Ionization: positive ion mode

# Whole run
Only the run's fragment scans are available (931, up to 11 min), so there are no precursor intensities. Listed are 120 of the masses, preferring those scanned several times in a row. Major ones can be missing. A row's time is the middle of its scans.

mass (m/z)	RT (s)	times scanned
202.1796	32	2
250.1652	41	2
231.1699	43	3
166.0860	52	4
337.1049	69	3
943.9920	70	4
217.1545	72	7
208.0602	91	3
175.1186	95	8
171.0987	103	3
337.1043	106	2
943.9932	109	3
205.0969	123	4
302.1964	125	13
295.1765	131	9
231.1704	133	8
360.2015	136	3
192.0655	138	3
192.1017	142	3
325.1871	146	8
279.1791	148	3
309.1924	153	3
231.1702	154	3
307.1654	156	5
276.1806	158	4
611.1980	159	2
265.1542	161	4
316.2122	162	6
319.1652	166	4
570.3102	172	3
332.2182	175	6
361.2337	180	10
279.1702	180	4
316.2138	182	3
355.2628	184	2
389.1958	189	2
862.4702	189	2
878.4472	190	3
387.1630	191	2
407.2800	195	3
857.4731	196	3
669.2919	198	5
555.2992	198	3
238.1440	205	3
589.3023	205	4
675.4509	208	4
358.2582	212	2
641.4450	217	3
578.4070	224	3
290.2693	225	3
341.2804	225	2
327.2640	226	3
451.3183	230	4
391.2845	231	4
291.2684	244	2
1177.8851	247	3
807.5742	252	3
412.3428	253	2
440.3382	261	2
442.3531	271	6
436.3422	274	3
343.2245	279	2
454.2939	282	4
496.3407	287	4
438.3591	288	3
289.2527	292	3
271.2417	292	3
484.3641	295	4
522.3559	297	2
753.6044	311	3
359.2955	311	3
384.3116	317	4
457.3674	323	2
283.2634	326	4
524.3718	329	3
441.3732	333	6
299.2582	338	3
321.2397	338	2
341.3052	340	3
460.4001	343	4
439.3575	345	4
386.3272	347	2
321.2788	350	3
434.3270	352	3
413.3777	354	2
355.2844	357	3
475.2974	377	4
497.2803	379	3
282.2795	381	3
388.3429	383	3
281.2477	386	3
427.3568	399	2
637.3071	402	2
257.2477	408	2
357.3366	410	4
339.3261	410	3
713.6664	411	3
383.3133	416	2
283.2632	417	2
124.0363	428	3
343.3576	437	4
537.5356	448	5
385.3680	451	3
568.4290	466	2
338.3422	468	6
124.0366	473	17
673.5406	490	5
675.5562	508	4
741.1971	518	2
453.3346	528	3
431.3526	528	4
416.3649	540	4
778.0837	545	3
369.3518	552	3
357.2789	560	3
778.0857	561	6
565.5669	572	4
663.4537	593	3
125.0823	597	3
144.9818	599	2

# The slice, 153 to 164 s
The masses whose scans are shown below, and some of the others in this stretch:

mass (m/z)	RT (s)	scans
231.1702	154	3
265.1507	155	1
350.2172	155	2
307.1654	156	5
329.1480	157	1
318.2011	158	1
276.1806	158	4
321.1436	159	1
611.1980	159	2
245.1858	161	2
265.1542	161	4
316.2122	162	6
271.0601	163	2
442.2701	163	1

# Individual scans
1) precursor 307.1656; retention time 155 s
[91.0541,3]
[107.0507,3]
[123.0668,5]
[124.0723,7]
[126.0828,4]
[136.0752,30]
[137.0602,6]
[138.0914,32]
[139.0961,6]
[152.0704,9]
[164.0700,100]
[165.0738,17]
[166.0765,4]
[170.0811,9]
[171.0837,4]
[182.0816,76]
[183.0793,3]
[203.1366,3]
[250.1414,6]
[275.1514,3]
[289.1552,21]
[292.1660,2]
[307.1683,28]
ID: Composition C16H23N2O4+; not identified further. (p = 0.99).
Assigned peaks:
- 136.0752 = C8H10NO+
- 137.0602 = C8H9O2+
- 138.0914 = C8H12NO+
- 152.0704 = C8H10NO2+
- 164.0700 = C9H10NO2+
- 170.0811 = C8H12NO3+
- 182.0816 = C9H12NO3+
- 289.1552 = C16H21N2O3+ (loss of H2O)

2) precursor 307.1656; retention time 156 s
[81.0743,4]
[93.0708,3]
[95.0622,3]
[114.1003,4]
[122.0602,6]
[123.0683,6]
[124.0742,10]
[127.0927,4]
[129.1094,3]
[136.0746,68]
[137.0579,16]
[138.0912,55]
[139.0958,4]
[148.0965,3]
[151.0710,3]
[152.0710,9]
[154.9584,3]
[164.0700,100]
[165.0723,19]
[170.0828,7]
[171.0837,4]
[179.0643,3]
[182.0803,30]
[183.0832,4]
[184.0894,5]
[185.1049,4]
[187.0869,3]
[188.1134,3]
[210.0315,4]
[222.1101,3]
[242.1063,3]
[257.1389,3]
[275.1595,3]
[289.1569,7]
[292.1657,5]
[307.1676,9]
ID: Composition C16H23N2O4+; not identified further. (p = 0.99).
Assigned peaks:
- 122.0602 = C7H8NO+
- 136.0746 = C8H10NO+
- 138.0912 = C8H12NO+
- 152.0710 = C8H10NO2+
- 164.0700 = C9H10NO2+
- 182.0803 = C9H12NO3+
- 307.1676 = precursor

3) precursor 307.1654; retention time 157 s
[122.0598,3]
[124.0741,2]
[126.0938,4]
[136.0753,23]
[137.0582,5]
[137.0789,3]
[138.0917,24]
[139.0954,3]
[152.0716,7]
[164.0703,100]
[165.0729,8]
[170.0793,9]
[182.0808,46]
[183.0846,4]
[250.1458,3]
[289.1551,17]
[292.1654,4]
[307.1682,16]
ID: Composition C16H23N2O4+; not identified further. (p = 0.99).
Assigned peaks:
- 136.0753 = C8H10NO+
- 138.0917 = C8H12NO+
- 164.0703 = C9H10NO2+
- 182.0808 = C9H12NO3+
- 289.1551 = C16H21N2O3+ (loss of H2O)
- 307.1682 = precursor

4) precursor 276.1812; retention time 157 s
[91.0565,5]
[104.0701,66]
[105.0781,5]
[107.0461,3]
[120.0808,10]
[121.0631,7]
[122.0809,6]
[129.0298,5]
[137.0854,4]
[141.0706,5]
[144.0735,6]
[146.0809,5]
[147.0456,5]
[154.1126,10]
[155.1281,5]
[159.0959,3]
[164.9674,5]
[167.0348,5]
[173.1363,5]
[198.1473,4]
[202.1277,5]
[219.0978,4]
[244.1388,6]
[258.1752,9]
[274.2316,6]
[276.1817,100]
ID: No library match. Candidate ion formulas, none certain: C13H26NO5+ 0.10. Low-mass fragments fit 155.1281 C7H15N4+, 146.0809 C6H12NO3+, 122.0809 C4H12NO3+, 104.0701 C4H10NO2+.

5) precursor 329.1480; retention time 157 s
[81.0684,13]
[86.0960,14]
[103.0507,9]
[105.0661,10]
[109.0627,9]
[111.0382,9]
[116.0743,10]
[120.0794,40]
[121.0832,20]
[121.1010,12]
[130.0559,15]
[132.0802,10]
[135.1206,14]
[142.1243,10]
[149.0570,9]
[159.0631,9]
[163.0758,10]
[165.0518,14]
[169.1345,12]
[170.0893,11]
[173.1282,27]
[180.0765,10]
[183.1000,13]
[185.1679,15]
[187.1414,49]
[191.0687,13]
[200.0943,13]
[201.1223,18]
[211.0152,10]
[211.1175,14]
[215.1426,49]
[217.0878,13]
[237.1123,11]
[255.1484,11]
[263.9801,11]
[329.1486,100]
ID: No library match. Formula: undetermined. Low-mass fragments fit 173.1282 C8H17N2O2+, 132.0802 C9H10N+, 121.1010 C9H13+, 86.0960 C5H12N+. Possible markers: 86.0960 (leucine or isoleucine immonium).

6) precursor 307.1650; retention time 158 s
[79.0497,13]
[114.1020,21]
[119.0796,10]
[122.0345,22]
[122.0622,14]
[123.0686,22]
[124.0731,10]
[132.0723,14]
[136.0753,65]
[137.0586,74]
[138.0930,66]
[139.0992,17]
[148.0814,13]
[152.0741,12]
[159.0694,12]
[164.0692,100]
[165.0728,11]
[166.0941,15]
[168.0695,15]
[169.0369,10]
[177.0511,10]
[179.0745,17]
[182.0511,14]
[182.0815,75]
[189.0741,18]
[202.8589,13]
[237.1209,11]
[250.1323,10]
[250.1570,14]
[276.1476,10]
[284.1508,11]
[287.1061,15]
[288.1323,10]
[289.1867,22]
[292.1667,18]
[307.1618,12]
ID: Ion formula probably C16H23N2O4+.

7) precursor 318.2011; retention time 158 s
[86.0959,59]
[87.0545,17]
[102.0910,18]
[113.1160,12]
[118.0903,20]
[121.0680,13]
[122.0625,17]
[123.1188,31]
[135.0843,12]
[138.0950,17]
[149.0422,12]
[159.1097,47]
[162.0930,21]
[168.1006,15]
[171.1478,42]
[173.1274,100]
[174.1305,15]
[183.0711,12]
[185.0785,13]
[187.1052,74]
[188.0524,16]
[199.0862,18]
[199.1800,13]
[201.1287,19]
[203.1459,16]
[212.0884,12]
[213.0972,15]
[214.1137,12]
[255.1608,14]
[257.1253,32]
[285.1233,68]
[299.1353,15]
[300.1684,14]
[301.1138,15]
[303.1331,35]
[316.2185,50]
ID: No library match. Formula: undetermined. Low-mass fragments fit 102.0910 C5H12NO+, 87.0545 C3H7N2O+, 86.0959 C5H12N+. Possible markers: 86.0959 (leucine or isoleucine immonium).

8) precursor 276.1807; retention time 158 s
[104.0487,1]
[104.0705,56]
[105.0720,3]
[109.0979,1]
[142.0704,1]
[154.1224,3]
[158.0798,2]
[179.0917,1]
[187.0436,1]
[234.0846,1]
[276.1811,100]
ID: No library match. Candidate ion formulas, none certain: C13H26NO5+ 0.86. The first would be C13H25NO5 as [M+H]+. If C13H26NO5+: assigned ions: 154.1224 C9H16NO+, 104.0705 C4H10NO2+.

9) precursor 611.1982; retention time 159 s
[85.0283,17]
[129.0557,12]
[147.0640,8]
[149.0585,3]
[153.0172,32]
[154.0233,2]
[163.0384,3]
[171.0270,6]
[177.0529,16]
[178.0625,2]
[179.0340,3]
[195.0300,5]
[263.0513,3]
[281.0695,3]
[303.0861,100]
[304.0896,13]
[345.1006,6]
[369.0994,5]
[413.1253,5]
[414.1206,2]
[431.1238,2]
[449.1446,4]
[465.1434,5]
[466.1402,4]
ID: Tentatively Hesperidin, COc1ccc(C2CC(=O)c3c(O)cc(OC4OC(COC5OC(C)C(O)C(O)C5O)C(O)C(O)C4O)cc3O2)cc1O or a related isomer (C28H34O15, [M+H]+). (p = 0.51).
Assigned peaks:
- 85.0283 = C4H5O2+
- 147.0640 = C6H11O4+
- 153.0172 = C7H5O4+
- 303.0861 = C16H15O6+
- 345.1006 = C11H21O12+

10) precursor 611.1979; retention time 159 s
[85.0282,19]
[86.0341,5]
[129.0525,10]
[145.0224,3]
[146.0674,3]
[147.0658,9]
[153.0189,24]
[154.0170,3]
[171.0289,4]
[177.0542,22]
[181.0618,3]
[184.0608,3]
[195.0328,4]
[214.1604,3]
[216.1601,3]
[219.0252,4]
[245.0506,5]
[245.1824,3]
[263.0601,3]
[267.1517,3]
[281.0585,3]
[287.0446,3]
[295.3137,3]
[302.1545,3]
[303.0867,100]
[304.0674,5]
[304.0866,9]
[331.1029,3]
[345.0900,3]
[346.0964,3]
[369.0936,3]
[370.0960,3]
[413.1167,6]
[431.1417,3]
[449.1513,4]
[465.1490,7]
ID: Ion formula probably C28H35O15+. The call may need more than this one scan. (p = 0.54).
Structure candidates for C28H34O15 [M+H]+, most likely first:
- Hesperidin, COc1ccc(C2CC(=O)c3c(O)cc(OC4OC(COC5OC(C)C(O)C(O)C5O)C(O)C(O)C4O)cc3O2)cc1O (0.16)
- not listed (0.84)
Assigned peaks:
- 85.0282 = C4H5O2+
- 147.0658 = C6H11O4+
- 171.0289 = C7H7O5+
- 177.0542 = C10H9O3+
- 245.0506 = C6H13O10+
- 303.0867 = C16H15O6+

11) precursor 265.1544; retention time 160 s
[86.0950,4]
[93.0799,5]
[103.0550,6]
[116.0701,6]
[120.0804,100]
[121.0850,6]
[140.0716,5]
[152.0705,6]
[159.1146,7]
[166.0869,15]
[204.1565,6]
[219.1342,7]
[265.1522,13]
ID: Ion formula probably C14H21N2O3+. This scan alone may not settle the call. (p = 0.74).
Assigned peaks:
- 103.0550 = C8H7+
- 116.0701 = C5H10NO2+
- 120.0804 = C8H10N+
- 152.0705 = C8H10NO2+
- 265.1522 = precursor

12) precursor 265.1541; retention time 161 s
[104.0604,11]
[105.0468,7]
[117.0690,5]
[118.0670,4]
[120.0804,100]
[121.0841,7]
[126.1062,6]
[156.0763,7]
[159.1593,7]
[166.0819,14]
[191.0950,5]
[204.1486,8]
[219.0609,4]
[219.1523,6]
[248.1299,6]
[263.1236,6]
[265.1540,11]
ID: Ion formula probably C14H21N2O3+. This scan alone may not settle the call. (p = 0.74).
Assigned peaks:
- 117.0690 = C9H9+
- 120.0804 = C8H10N+
- 265.1540 = precursor

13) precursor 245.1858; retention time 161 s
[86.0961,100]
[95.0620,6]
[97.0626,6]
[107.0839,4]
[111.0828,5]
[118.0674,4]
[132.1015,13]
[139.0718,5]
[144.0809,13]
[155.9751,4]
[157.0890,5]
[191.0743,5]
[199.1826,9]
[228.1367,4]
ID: C12H25N2O3+; most likely C12H24N2O3 as [M+H]+. No structure assigned. (p = 0.91). Likely class: Carboxylic acids and derivatives. This scan alone may not settle the call.
Structure candidates for C12H24N2O3 [M+H]+, most likely first:
- Leucylleucine, CC(C)CC(N)C(=O)NC(CC(C)C)C(=O)O (0.10)
- H-Leu-Ile-OH, CCC(C)C(NC(=O)C(N)CC(C)C)C(=O)O (0.07)
- H-Ile-Leu-OH, CCC(C)C(N)C(=O)NC(CC(C)C)C(=O)O (0.04)
- not listed (0.79)
Assigned peaks:
- 86.0961 = C5H12N+
- 132.1015 = C6H14NO2+

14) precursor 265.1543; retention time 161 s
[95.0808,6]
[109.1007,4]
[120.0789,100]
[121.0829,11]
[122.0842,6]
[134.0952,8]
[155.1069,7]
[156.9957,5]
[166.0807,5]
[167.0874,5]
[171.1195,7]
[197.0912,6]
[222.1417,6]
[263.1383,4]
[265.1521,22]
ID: Ion formula probably C14H21N2O3+.

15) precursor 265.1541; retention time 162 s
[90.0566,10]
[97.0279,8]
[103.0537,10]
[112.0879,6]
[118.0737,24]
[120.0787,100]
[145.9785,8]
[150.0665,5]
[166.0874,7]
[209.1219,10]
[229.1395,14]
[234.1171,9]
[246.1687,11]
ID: Ion formula probably C14H21N2O3+. (p = 0.66).
Assigned peaks:
- 97.0279 = C5H5O2+
- 103.0537 = C8H7+

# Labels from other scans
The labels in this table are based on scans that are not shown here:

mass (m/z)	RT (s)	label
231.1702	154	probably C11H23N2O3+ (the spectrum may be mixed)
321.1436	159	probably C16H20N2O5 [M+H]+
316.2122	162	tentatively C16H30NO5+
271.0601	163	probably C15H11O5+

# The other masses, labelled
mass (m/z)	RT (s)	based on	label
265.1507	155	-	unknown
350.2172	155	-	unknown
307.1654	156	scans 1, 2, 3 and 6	C16H23N2O4+
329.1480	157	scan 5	unknown
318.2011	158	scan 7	unknown
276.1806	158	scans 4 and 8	unknown
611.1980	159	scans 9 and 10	tentatively Hesperidin or an isomer, C28H34O15 [M+H]+
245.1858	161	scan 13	probably C12H24N2O3 [M+H]+
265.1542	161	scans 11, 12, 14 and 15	tentatively C14H21N2O3+
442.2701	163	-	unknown